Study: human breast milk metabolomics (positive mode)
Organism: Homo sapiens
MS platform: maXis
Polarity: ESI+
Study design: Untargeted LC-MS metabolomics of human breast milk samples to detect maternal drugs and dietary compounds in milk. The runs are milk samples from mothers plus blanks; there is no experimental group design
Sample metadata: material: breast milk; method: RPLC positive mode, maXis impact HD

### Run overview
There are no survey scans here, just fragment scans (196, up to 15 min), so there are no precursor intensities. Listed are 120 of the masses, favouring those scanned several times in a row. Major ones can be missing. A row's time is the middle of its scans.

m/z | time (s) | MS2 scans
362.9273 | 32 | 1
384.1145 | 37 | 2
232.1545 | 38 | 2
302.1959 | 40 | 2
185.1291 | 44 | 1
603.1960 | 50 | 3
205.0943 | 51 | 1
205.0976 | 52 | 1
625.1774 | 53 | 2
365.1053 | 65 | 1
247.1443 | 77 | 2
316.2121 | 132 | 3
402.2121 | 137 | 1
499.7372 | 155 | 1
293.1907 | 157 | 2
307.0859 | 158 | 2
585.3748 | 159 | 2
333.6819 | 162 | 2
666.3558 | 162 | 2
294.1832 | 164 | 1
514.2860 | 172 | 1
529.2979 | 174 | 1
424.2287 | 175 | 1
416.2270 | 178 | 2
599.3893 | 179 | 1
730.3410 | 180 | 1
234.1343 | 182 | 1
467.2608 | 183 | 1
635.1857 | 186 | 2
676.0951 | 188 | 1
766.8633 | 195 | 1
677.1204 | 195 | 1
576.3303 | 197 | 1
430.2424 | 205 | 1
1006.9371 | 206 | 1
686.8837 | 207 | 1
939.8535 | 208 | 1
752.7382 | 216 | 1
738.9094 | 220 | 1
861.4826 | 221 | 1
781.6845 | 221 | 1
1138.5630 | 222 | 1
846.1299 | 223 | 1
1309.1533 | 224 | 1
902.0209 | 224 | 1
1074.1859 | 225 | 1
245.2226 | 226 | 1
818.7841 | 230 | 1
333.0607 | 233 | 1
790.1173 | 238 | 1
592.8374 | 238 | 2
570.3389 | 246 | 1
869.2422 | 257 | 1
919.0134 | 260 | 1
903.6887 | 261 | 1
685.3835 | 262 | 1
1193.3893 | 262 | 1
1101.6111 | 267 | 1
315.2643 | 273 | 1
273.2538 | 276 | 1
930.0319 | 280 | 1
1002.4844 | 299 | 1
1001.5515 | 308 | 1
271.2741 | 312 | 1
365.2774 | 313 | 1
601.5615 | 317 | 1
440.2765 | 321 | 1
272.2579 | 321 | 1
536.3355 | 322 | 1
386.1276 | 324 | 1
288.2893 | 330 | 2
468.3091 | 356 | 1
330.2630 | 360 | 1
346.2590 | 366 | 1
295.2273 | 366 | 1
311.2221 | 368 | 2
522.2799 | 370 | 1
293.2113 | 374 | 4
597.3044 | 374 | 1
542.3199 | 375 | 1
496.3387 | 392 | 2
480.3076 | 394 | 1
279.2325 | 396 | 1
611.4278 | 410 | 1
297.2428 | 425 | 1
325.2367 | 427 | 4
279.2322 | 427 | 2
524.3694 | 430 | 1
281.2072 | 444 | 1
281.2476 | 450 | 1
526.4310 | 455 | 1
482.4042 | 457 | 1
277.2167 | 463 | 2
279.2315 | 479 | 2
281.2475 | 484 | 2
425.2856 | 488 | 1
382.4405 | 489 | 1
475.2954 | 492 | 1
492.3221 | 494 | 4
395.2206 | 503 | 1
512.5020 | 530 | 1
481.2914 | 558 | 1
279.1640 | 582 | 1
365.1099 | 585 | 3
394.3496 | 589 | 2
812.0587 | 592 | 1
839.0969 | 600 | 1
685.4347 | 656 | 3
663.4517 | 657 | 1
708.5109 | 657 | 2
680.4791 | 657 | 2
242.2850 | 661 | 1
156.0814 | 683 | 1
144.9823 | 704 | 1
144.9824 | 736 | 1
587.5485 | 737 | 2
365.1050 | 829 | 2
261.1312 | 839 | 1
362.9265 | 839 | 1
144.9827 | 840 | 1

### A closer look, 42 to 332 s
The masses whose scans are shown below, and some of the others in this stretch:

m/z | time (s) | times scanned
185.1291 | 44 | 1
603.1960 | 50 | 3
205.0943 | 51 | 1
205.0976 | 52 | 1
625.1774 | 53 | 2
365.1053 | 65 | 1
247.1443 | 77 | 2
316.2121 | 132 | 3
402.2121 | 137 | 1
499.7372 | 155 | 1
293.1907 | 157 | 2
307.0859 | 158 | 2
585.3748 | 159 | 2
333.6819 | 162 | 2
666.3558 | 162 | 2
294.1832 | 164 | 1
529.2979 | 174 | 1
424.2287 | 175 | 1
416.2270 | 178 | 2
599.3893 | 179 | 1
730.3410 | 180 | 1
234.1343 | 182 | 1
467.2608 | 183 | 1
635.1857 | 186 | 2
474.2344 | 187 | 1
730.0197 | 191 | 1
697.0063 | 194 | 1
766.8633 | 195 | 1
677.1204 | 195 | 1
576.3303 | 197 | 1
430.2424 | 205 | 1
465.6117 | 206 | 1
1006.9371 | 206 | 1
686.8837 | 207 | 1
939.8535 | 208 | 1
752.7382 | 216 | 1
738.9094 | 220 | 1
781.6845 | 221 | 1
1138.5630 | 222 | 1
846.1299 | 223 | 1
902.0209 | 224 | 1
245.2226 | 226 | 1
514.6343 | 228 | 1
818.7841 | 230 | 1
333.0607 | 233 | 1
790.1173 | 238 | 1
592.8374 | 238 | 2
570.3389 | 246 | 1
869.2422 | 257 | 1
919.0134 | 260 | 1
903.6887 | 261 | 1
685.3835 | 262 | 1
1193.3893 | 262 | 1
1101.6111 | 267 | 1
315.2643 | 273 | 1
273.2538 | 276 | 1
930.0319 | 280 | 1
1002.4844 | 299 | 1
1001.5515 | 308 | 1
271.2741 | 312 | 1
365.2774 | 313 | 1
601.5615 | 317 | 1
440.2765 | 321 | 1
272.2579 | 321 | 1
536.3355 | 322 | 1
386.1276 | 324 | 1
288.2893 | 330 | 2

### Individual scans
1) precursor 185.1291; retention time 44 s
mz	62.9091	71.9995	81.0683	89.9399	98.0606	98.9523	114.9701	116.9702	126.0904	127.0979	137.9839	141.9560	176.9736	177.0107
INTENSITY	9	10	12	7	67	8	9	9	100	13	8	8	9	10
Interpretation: [M+H]+ of C9H16N2O2; best candidate, uncertain: N-[3-(2-oxopyrrolidin-1-yl)propyl]acetamide, CC(=O)NCCCN1CCCC1=O.
Annotated peaks:
  m/z 126.0904 C7H12NO+ (loss of C2H5NO)
  m/z 98.0606 C5H8NO+ (loss of C4H9NO)
Chance of each structure for C9H16N2O2 [M+H]+:
  N-[3-(2-oxopyrrolidin-1-yl)propyl]acetamide, CC(=O)NCCCN1CCCC1=O 0.59
  not listed 0.41

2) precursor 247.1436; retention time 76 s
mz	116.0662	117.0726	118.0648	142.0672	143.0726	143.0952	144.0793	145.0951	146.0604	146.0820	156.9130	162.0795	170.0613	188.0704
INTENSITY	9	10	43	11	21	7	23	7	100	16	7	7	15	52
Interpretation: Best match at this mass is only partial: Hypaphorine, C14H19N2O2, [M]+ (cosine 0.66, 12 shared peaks). Tentative formulas, best first: C14H19N2O2+, score 0.47. Precursor loses C3H9N to 188.0704.

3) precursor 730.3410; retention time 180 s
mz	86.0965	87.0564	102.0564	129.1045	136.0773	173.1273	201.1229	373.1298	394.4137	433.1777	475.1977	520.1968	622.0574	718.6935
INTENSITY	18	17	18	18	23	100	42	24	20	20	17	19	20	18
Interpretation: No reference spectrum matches. No formula scored well. Fragments with one fitting formula: 102.0564 C4H8NO2+, 87.0564 C3H7N2O+, 86.0965 C5H12N+.

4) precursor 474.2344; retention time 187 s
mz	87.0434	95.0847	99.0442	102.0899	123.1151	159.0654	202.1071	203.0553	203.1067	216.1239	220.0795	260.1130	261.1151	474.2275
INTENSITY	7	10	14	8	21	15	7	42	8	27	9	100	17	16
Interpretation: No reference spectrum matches. No formula scored well. Fragments with one fitting formula: 87.0434 C4H7O2+.

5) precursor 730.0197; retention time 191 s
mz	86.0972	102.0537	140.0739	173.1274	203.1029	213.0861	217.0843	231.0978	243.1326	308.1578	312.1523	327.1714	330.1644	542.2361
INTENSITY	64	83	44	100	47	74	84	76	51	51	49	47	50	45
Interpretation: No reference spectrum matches. No formula scored well. Fragments with one fitting formula: 102.0537 C4H8NO2+, 86.0972 C5H12N+.

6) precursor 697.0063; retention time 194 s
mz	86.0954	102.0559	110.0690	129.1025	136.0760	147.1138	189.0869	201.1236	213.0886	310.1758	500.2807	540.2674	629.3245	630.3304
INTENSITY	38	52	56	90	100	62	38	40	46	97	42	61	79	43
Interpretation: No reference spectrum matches. No formula scored well. Fragments with one fitting formula: 102.0559 C4H8NO2+, 86.0954 C5H12N+.

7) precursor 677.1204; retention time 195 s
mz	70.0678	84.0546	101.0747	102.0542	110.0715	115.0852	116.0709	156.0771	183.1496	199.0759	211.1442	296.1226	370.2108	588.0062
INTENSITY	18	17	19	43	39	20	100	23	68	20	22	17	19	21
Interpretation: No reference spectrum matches. No formula scored well. Fragments with one fitting formula: 116.0709 C5H10NO2+, 115.0852 C5H11N2O+, 102.0542 C4H8NO2+, 84.0546 C3H6N3+.

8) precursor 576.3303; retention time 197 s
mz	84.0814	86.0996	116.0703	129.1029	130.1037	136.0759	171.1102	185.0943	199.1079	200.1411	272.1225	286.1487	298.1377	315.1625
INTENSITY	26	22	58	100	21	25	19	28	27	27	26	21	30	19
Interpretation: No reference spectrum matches. No formula scored well. Fragments with one fitting formula: 116.0703 C5H10NO2+, 84.0814 C5H10N+.

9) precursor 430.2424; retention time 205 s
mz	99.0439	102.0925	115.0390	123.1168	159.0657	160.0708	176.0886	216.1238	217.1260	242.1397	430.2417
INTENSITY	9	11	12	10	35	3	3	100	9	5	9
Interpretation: Likely COC(=O)CCC(=O)OCCN1C(C)(C)CC(OC(=O)CCC(=O)OC)CC1(C)C (C21H35NO8, [M+H]+).
Annotated peaks:
  m/z 430.2417 C21H36NO8+ (precursor)
  m/z 242.1397 C12H20NO4+
  m/z 216.1238 C10H18NO4+
  m/z 159.0657 C7H11O4+ (*CCOC(=O)CCC(=O)OC)
  m/z 123.1168 C9H15+
  m/z 115.0390 C5H7O3+ (*C(=O)CCC(=O)OC)
  m/z 102.0925 C5H12NO+
  m/z 99.0439 C5H7O2+
Chance of each structure for C21H35NO8 [M+H]+:
  COC(=O)CCC(=O)OCCN1C(C)(C)CC(OC(=O)CCC(=O)OC)CC1(C)C 0.77
  not listed 0.23

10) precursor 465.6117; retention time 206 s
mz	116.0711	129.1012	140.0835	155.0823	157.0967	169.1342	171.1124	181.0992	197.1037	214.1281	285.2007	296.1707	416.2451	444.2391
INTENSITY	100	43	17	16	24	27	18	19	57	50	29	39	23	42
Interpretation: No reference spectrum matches. No formula scored well. Fragments with one fitting formula: 116.0711 C5H10NO2+.

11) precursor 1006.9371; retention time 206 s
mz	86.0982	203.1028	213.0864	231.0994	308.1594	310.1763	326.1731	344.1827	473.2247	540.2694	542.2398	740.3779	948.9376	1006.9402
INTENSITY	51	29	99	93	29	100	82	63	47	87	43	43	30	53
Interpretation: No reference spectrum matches. No formula scored well. Fragments with one fitting formula: 86.0982 C5H12N+.

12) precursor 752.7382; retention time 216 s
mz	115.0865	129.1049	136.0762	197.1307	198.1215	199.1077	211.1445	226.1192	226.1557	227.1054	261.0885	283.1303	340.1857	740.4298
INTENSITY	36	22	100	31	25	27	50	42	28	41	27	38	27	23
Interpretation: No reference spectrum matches. No formula scored well. Fragments with one fitting formula: 115.0865 C5H11N2O+.

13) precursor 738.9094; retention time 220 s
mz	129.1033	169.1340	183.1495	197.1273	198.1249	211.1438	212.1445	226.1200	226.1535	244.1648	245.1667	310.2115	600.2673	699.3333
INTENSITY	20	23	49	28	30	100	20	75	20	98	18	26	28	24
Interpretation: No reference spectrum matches. No formula scored well.

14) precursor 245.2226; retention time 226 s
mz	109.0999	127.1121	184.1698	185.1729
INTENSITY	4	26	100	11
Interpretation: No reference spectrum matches. Tentative formulas, best first: C13H29N2O2+, score 0.23.

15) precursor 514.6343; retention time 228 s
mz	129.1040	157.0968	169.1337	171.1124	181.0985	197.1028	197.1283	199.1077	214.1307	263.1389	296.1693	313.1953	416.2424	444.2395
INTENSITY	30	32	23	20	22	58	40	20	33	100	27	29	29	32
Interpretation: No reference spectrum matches. No formula scored well. Fragments with one fitting formula: 129.1040 C6H13N2O+.

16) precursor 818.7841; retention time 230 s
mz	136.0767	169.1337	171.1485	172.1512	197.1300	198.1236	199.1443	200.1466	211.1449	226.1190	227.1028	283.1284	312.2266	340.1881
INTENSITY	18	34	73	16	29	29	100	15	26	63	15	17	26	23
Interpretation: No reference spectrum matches. No formula scored well.

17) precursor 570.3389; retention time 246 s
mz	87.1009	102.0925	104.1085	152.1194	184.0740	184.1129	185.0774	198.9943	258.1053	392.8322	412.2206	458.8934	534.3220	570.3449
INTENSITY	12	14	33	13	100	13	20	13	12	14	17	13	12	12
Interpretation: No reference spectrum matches. No formula scored well. Precursor loses 2 H2O to 534.3220. Fragments with one fitting formula: 104.1085 C5H14NO+.

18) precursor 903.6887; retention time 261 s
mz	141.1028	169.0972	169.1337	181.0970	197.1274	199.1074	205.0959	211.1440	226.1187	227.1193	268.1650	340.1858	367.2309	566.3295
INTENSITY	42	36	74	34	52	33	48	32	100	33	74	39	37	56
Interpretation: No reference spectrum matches. No formula scored well.

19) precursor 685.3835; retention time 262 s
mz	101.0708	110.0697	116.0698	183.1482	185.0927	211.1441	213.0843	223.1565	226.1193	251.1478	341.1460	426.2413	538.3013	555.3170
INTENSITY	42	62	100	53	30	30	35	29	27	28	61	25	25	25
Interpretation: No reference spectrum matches. No formula scored well. Fragments with one fitting formula: 116.0698 C5H10NO2+, 101.0708 C4H9N2O+.

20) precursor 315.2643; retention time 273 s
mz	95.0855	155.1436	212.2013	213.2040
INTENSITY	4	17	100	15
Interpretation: [M+H]+ of C17H34N2O3; best candidate, uncertain: 2-[3-(decanoylamino)propyl-dimethylazaniumyl]acetate, CCCCCCCCCC(=O)NCCC[N+](C)(C)CC(=O)[O-].
Annotated peaks:
  m/z 212.2013 C13H26NO+
  m/z 155.1436 C10H19O+
Chance of each structure for C17H34N2O3 [M+H]+:
  2-[3-(decanoylamino)propyl-dimethylazaniumyl]acetate, CCCCCCCCCC(=O)NCCC[N+](C)(C)CC(=O)[O-] 0.53
  not listed 0.47

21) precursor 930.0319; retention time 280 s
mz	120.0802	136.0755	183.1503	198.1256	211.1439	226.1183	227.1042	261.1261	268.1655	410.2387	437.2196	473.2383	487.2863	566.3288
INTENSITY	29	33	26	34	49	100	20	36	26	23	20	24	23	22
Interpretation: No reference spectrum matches. No formula scored well.

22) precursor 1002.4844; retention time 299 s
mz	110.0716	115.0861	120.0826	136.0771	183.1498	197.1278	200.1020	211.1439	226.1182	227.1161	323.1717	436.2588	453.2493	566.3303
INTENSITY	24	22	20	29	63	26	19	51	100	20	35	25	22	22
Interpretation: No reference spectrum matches. No formula scored well. Fragments with one fitting formula: 115.0861 C5H11N2O+.

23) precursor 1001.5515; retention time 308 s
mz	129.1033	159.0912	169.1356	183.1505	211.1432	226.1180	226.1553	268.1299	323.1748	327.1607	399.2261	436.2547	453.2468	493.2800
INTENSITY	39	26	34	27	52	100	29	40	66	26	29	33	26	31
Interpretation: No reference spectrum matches. No formula scored well. Fragments with one fitting formula: 169.1356 C9H17N2O+.

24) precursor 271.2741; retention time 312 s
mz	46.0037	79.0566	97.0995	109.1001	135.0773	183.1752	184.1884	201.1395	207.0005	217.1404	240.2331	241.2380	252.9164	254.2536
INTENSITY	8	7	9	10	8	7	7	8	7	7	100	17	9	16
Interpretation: Tentatively putrescine-C12:0, CCCCCCCCCCCC(=O)NCCCCN or a related isomer (C16H34N2O, [M+H]+).
Annotated peaks:
  m/z 240.2331 C15H30NO+ (loss of CH5N)
  m/z 183.1752 C12H23O+ (loss of C4H12N2)
  m/z 109.1001 C8H13+

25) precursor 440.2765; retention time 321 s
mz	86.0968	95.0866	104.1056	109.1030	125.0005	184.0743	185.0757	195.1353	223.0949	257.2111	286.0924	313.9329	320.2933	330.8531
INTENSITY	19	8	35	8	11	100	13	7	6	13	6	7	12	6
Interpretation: A weak lead: LPC 12:0, C20H42NO7P, [M+H]+.
Annotated peaks:
  m/z 257.2111 C15H29O3+
  m/z 223.0949 C12H15O4+
  m/z 125.0005 C2H6O4P+
  m/z 109.1030 C8H13+
  m/z 104.1056 C5H14NO+
  m/z 95.0866 C7H11+
  m/z 86.0968 C5H12N+

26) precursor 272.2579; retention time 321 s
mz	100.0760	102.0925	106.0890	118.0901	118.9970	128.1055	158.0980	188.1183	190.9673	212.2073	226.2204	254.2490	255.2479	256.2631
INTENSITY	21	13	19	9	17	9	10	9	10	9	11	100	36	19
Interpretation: Ion formula probably C16H34NO2+.
Annotated peaks:
  m/z 254.2490 C16H32NO+ (loss of H2O)
  m/z 102.0925 C5H12NO+
  m/z 100.0760 C5H10NO+

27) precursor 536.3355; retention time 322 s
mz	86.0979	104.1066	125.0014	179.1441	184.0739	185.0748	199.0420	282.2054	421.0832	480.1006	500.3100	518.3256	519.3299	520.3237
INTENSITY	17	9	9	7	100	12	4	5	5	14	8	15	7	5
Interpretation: C26H51NO8P+; most likely C26H50NO8P as [M+H]+. No structure assigned.
Annotated peaks:
  m/z 518.3256 C26H49NO7P+ (loss of H2O)
  m/z 500.3100 C26H47NO6P+ (loss of 2 H2O)
  m/z 282.2054 C16H28NO3+
  m/z 184.0739 C5H15NO4P+
  m/z 179.1441 C12H19O+
  m/z 125.0014 C2H6O4P+
  m/z 104.1066 C5H14NO+
  m/z 86.0979 C5H12N+

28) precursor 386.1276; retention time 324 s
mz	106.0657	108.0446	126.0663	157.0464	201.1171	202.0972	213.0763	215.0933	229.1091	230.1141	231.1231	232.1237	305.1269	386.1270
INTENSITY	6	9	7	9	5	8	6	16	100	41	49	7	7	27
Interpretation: C18H20N5O3S+; most likely C18H19N5O3S as [M+H]+. No structure assigned.
Annotated peaks:
  m/z 386.1270 C18H20N5O3S+ (precursor)
  m/z 229.1091 C12H13N4O+
  m/z 215.0933 C11H11N4O+
  m/z 213.0763 C11H9N4O+
  m/z 202.0972 C11H12N3O+
  m/z 126.0663 C5H8N3O+
  m/z 108.0446 C6H6NO+
  m/z 106.0657 C7H8N+

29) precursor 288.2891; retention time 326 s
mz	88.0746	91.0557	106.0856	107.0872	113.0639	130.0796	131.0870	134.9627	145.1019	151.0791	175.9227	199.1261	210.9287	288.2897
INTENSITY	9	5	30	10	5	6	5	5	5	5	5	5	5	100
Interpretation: Ion formula probably C17H38NO2+. A better scan would help confirm this.

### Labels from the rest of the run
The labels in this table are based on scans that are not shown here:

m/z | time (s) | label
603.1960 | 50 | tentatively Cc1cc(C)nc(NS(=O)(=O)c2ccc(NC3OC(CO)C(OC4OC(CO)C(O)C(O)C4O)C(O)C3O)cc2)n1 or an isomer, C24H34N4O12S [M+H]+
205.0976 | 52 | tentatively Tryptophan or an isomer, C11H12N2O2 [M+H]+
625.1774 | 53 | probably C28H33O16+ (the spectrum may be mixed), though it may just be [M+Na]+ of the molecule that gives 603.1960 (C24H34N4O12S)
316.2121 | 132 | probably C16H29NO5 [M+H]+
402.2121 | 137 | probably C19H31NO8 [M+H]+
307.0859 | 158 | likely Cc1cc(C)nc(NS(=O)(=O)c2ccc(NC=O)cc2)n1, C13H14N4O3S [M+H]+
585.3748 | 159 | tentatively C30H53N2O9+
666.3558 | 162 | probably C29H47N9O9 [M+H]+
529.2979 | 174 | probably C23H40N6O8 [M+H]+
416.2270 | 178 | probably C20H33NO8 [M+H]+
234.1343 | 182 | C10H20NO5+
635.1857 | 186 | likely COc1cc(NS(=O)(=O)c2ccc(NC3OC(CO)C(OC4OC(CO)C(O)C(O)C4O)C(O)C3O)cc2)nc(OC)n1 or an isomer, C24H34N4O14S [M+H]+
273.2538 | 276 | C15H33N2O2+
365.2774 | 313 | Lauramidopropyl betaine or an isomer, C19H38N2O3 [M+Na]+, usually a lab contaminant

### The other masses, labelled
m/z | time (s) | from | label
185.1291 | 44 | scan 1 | tentatively N-[3-(2-oxopyrrolidin-1-yl)propyl]acetamide, C9H16N2O2 [M+H]+
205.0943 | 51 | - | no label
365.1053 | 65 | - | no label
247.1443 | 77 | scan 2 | no label
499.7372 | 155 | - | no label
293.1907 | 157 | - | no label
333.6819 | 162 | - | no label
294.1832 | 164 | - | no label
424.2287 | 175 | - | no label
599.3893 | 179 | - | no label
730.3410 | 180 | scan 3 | no label
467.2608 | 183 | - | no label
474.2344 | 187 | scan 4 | no label
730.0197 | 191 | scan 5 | no label
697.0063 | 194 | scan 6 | no label
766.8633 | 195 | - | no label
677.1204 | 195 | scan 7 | no label
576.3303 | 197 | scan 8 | no label
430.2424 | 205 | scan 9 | likely COC(=O)CCC(=O)OCCN1C(C)(C)CC(OC(=O)CCC(=O)OC)CC1(C)C, C21H35NO8 [M+H]+, usually a lab contaminant
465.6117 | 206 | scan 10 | no label
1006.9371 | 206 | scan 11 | no label
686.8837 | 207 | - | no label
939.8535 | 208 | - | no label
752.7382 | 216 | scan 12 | no label
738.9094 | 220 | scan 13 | no label
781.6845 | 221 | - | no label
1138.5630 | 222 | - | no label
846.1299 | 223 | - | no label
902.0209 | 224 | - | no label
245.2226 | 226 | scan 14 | no label
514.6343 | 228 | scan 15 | no label
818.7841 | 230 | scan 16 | no label
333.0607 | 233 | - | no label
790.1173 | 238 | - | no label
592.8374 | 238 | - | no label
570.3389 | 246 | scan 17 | no label
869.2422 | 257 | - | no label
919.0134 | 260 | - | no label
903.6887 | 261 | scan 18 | no label
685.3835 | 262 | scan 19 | no label
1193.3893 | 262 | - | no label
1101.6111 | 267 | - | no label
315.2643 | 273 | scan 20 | tentatively 2-[3-(decanoylamino)propyl-dimethylazaniumyl]acetate, C17H34N2O3 [M+H]+, usually a lab contaminant
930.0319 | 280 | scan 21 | no label
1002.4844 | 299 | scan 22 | no label
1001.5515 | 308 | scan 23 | no label
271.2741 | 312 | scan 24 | tentatively putrescine-C12:0 or an isomer, C16H34N2O [M+H]+
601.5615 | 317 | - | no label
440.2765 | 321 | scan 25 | tentatively LPC 12:0, C20H42NO7P [M+H]+, often an added standard
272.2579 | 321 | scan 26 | tentatively C16H34NO2+
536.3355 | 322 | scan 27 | probably C26H50NO8P [M+H]+
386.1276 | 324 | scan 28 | probably C18H19N5O3S [M+H]+
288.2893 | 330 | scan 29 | tentatively C17H38NO2+